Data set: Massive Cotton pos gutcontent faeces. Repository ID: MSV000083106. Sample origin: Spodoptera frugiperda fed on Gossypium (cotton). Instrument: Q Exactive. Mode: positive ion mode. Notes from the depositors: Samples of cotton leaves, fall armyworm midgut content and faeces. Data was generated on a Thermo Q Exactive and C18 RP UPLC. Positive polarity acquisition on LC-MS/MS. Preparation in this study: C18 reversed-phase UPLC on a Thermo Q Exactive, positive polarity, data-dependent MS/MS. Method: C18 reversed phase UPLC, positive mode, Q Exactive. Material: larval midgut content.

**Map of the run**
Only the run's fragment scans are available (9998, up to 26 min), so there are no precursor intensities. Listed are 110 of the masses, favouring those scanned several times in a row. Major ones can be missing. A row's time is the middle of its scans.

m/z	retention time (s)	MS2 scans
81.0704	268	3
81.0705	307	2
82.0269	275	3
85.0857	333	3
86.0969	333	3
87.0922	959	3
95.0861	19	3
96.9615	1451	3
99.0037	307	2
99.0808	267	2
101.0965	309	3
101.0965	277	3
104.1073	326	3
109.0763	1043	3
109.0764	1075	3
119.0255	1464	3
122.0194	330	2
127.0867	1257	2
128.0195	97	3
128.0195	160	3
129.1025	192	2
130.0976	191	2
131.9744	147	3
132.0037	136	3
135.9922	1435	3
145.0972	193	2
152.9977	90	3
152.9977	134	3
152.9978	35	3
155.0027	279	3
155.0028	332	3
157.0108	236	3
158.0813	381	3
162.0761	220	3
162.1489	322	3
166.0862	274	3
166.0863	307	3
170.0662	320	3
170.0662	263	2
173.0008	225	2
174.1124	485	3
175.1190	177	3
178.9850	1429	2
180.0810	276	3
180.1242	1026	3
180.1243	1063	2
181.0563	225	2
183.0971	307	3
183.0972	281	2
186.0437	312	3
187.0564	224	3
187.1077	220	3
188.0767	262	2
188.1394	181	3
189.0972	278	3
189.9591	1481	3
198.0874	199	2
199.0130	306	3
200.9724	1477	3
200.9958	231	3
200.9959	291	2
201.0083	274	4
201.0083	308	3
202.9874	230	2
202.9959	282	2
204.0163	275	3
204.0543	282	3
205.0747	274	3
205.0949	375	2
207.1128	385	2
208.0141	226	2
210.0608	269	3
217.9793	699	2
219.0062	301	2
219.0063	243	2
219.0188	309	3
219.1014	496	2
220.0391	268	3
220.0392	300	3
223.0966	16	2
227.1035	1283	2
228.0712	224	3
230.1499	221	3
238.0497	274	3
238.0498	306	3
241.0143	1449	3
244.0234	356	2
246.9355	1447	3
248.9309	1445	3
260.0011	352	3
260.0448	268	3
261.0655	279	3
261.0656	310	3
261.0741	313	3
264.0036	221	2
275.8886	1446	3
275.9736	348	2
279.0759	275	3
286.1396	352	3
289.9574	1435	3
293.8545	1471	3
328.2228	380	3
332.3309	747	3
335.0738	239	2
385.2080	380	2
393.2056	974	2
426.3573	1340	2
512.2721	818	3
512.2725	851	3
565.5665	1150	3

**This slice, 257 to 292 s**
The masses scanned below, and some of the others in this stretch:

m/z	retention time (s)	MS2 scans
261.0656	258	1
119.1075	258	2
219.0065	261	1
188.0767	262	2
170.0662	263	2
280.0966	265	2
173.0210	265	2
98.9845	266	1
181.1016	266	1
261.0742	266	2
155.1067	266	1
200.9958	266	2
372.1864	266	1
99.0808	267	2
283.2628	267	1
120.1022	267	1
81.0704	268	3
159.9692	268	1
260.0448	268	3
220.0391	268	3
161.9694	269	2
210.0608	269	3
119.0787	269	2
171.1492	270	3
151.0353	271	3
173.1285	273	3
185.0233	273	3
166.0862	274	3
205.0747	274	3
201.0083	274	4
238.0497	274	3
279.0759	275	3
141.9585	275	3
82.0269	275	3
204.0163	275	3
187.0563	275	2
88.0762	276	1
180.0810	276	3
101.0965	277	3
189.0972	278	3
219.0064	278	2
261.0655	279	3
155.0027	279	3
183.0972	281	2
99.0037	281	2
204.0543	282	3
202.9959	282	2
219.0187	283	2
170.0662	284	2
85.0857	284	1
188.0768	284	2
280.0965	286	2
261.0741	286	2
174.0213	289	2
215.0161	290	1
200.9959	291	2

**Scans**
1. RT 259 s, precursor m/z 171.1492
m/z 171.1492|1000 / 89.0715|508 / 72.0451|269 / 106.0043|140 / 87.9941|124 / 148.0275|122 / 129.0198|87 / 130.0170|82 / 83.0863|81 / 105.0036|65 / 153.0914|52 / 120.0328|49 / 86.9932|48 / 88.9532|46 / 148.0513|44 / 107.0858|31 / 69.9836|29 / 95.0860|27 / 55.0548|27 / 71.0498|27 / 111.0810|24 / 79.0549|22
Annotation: C9H19N2O+; most likely C9H18N2O as [M+H]+. No structure assigned.
Candidates for C9H18N2O [M+H]+, with the chance of each:
3-Cyclohexyl-1,1-dimethylurea, CN(C)C(=O)NC1CCCCC1, p=0.35
other, p=0.65

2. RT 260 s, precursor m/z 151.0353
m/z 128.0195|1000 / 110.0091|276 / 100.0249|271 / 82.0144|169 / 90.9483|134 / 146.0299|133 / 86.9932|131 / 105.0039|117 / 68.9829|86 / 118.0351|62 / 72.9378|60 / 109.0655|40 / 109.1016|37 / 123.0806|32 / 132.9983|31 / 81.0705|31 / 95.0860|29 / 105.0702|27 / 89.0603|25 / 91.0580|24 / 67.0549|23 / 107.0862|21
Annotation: Probably not a sample metabolite as such: magnesium adduct ion, MgC5H7N2O2+. This scan alone may not settle the call.

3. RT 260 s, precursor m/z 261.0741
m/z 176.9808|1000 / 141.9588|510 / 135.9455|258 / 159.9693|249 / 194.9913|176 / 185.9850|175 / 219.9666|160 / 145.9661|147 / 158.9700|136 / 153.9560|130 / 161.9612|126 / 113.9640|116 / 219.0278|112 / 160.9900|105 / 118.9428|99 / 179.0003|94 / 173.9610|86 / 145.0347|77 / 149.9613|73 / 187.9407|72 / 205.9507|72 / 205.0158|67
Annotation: Probably not a sample metabolite as such: iron adduct ion, FeC6H20N3O3Na+.

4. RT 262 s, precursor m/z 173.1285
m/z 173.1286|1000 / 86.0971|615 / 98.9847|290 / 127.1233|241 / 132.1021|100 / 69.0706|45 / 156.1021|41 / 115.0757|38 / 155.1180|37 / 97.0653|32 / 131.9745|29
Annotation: Fragment formulas: 127.1233 C7H15N2+, 86.0971 C5H12N+. C8H17N2O2+; most likely C8H16N2O2 as [M+H]+. No structure assigned. Class: Carboxylic acids and derivatives.
Candidates for C8H16N2O2 [M+H]+, with the chance of each:
CC(N)=NC(CC(C)C)C(=O)O (in silico), p=0.13
other, p=0.87

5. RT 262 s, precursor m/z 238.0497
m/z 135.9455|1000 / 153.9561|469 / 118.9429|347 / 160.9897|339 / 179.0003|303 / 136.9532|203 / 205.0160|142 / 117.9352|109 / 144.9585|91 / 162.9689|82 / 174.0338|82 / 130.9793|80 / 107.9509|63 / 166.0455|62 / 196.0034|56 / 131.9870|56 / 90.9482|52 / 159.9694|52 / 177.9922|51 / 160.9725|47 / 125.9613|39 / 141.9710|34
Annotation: Likely inorganic or metal-containing ion.

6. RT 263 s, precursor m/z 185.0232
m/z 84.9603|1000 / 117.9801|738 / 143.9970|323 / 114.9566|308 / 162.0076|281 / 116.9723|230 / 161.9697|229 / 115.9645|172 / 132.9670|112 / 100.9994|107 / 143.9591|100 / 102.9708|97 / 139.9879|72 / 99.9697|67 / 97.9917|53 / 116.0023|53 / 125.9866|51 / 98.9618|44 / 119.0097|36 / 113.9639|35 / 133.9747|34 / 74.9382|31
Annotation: Likely inorganic or metal-containing ion.

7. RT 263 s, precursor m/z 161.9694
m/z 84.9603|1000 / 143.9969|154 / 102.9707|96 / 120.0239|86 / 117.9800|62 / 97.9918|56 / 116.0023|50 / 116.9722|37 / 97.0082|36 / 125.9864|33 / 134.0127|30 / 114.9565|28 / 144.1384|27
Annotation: Likely inorganic or metal-containing ion.

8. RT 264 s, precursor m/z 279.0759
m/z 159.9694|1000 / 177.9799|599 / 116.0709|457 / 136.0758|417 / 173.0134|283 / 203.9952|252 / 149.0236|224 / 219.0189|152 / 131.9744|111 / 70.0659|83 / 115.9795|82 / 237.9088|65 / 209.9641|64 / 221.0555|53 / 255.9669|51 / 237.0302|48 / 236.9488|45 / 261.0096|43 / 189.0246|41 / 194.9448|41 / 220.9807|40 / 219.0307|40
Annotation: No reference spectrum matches. No confident formula. Low-mass fragments fit 116.0709 C5H10NO2+, 70.0659 C4H8N+.

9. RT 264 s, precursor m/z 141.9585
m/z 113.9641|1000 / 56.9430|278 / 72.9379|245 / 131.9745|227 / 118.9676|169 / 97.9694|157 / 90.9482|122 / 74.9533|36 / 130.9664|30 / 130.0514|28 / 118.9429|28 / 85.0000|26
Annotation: Likely inorganic or metal-containing ion.

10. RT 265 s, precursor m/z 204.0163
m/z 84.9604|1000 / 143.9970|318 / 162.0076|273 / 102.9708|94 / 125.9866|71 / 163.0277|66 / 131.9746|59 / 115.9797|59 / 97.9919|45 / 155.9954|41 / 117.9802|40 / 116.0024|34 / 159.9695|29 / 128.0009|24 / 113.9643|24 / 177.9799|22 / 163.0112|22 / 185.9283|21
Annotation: Likely inorganic or metal-containing ion.

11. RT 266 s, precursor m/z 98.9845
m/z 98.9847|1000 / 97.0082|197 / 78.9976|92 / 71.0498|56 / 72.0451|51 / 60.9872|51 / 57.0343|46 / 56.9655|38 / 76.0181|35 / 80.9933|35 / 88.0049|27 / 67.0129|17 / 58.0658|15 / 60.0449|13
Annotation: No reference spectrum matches. No confident formula.

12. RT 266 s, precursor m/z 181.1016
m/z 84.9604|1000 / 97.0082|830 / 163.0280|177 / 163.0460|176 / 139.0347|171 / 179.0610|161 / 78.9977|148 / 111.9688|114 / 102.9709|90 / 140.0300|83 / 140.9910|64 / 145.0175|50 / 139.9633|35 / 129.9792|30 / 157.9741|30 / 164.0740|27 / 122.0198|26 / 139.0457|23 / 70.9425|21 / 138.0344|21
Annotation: Probably not a sample metabolite as such: calcium adduct ion, CaC8H17N2+.

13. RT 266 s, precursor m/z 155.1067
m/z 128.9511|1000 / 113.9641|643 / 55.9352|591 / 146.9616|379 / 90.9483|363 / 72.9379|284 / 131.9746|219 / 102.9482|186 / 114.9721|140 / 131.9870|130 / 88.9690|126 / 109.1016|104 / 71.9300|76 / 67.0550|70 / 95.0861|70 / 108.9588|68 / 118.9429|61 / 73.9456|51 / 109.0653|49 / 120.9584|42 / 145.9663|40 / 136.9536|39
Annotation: Tentative composition C9H15O2+. Another ion of the same compound would help confirm this. Much of the strong signal is not assigned to this ion.

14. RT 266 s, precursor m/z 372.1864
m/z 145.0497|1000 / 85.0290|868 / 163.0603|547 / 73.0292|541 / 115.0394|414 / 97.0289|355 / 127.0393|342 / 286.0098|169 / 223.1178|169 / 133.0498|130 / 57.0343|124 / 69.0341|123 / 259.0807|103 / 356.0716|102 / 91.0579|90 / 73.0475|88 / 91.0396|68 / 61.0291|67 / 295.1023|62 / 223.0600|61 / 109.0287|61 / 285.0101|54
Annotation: Assigned ions: 145.0497 C6H9O4+, 85.0290 C4H5O2+. C14H30NO10+; most likely C14H26O10 as [M+NH4]+. No structure assigned.
Candidates for C14H26O10 [M+NH4]+, with the chance of each:
CCCOC1OC(COC2OCC(O)C(O)C2O)C(O)C(O)C1O, p=0.11
CC(C)OC1OC(COC2OCC(O)C(O)C2O)C(O)C(O)C1O, p=0.04
CC(C)OC1OC(COC2OCC(O)(CO)C2O)C(O)C(O)C1O, p=0.03
other, p=0.82

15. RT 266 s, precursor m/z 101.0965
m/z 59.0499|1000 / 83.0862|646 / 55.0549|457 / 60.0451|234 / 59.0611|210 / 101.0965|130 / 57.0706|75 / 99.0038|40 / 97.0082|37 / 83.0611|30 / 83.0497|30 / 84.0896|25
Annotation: Fragment formulas: 83.0862 C6H11+, 59.0499 C3H7O+, 57.0706 C4H9+, 55.0549 C4H7+. C6H13O+; most likely C6H12O as [M+H]+. No structure assigned.
Candidates for C6H12O [M+H]+, with the chance of each:
Ethyl isopropyl ketone, CCC(=O)C(C)C, p=0.12
Methyl isobutyl ketone, CC(=O)CC(C)C, p=0.03
other, p=0.85

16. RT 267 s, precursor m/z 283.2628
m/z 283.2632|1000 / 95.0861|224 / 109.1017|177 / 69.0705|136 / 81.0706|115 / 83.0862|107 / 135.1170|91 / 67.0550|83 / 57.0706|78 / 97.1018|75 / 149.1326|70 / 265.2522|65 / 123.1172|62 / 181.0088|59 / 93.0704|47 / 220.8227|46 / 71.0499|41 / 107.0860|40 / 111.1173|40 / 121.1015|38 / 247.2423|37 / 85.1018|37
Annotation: Assigned ions: 109.1017 C8H13+, 95.0861 C7H11+. C18H35O2+; most likely C18H34O2 as [M+H]+. No structure assigned.

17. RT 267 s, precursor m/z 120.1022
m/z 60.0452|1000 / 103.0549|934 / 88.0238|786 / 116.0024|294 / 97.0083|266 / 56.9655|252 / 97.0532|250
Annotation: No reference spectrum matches. No confident formula. Low-mass fragments fit 60.0452 C2H6NO+.

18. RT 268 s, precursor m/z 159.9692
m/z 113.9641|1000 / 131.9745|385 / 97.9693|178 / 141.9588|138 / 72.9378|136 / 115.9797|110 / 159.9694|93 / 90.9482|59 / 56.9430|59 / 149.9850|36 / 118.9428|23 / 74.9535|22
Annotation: Likely inorganic or metal-containing ion.

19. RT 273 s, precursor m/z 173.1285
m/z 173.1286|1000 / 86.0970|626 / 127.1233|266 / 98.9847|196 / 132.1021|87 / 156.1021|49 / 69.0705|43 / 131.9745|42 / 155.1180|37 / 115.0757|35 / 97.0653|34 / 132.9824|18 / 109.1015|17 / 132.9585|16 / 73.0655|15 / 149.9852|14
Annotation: Assigned ions: 156.1021 C8H14NO2+, 132.1021 C6H14NO2+, 127.1233 C7H15N2+, 86.0970 C5H12N+. C8H17N2O2+; most likely C8H16N2O2 as [M+H]+. No structure assigned.
Candidates for C8H16N2O2 [M+H]+, with the chance of each:
CC(N)=NC(CC(C)C)C(=O)O (in silico), p=0.13
other, p=0.87

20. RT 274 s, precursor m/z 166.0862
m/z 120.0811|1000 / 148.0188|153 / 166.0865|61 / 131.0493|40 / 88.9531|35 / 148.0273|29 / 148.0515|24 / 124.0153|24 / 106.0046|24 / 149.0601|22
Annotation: Assigned ions: 131.0493 C9H7O+, 120.0811 C8H10N+. C9H12NO2+; most likely C9H11NO2 as [M+H]+. No structure assigned. Class: Carboxylic acids and derivatives.
Candidates for C9H11NO2 [M+H]+, with the chance of each:
Phenylalanine, NC(Cc1ccccc1)C(=O)O, p=0.46
other, p=0.54

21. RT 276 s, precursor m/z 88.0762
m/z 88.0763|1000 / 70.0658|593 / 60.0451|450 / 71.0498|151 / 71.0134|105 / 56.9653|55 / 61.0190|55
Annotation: Assigned product ions: 71.0498 C4H7O+, 70.0658 C4H8N+, 60.0451 C2H6NO+. C4H10NO+; most likely C4H9NO as [M+H]+. No structure assigned.
Candidates for C4H9NO [M+H]+, with the chance of each:
N-ethylacetamide, CCNC(C)=O, p=0.43
3-methylazetidin-2-ol, CC1CNC1O, p=0.06
1-methylazetidin-2-ol, CN1CCC1O, p=0.06
2-methylazetidin-2-ol, CC1(O)CCN1, p=0.04
other, p=0.41

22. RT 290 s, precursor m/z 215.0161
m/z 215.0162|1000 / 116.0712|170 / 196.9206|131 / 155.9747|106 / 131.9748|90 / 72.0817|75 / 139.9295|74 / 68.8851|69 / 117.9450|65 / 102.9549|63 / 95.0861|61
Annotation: Ion formula C6H8NaO7+; adduct and structure open. Another ion of the same compound would help confirm this.

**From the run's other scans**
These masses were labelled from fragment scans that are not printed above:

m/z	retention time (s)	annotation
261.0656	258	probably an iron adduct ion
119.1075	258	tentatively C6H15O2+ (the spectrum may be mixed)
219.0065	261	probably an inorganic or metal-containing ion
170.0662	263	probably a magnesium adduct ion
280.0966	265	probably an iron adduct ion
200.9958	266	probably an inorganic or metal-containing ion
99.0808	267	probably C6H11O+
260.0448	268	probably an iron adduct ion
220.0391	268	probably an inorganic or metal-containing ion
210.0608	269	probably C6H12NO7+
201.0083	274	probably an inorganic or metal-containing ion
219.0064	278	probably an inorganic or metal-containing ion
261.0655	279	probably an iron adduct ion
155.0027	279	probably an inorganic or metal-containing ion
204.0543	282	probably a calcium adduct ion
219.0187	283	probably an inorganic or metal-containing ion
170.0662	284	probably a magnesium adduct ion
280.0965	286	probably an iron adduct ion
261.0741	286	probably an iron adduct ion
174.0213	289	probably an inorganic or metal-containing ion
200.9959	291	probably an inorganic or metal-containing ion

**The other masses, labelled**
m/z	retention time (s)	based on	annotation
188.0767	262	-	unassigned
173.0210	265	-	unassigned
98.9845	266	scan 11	unassigned
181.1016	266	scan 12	probably a calcium adduct ion
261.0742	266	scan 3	probably an iron adduct ion
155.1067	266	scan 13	tentatively C9H15O2+ (the spectrum may be mixed)
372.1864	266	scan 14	probably C14H26O10 [M+NH4]+
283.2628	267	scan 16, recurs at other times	probably C18H34O2 [M+H]+ (perhaps background, or a peak's tail)
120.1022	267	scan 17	unassigned
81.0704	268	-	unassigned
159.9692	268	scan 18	probably an inorganic or metal-containing ion
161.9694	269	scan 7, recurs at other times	probably an inorganic or metal-containing ion (perhaps background, or a peak's tail)
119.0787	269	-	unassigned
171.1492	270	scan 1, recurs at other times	probably C9H18N2O [M+H]+ (perhaps background, or a peak's tail)
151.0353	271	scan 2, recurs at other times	probably a magnesium adduct ion (perhaps background, or a peak's tail)
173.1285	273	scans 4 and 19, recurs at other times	probably C8H16N2O2 [M+H]+ (perhaps background, or a peak's tail)
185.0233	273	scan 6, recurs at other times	probably an inorganic or metal-containing ion (perhaps background, or a peak's tail)
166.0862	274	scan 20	probably C9H11NO2 [M+H]+
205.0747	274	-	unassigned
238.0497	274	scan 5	probably an inorganic or metal-containing ion
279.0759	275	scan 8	unassigned
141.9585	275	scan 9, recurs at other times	probably an inorganic or metal-containing ion (perhaps background, or a peak's tail)
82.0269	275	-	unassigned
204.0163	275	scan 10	probably an inorganic or metal-containing ion
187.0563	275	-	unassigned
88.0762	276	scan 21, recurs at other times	probably C4H9NO [M+H]+ (perhaps background, or a peak's tail)
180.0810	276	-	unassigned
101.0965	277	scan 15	probably C6H12O [M+H]+
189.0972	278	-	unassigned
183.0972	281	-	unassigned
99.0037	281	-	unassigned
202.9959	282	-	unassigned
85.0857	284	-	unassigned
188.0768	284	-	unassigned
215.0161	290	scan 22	probably C6H8NaO7+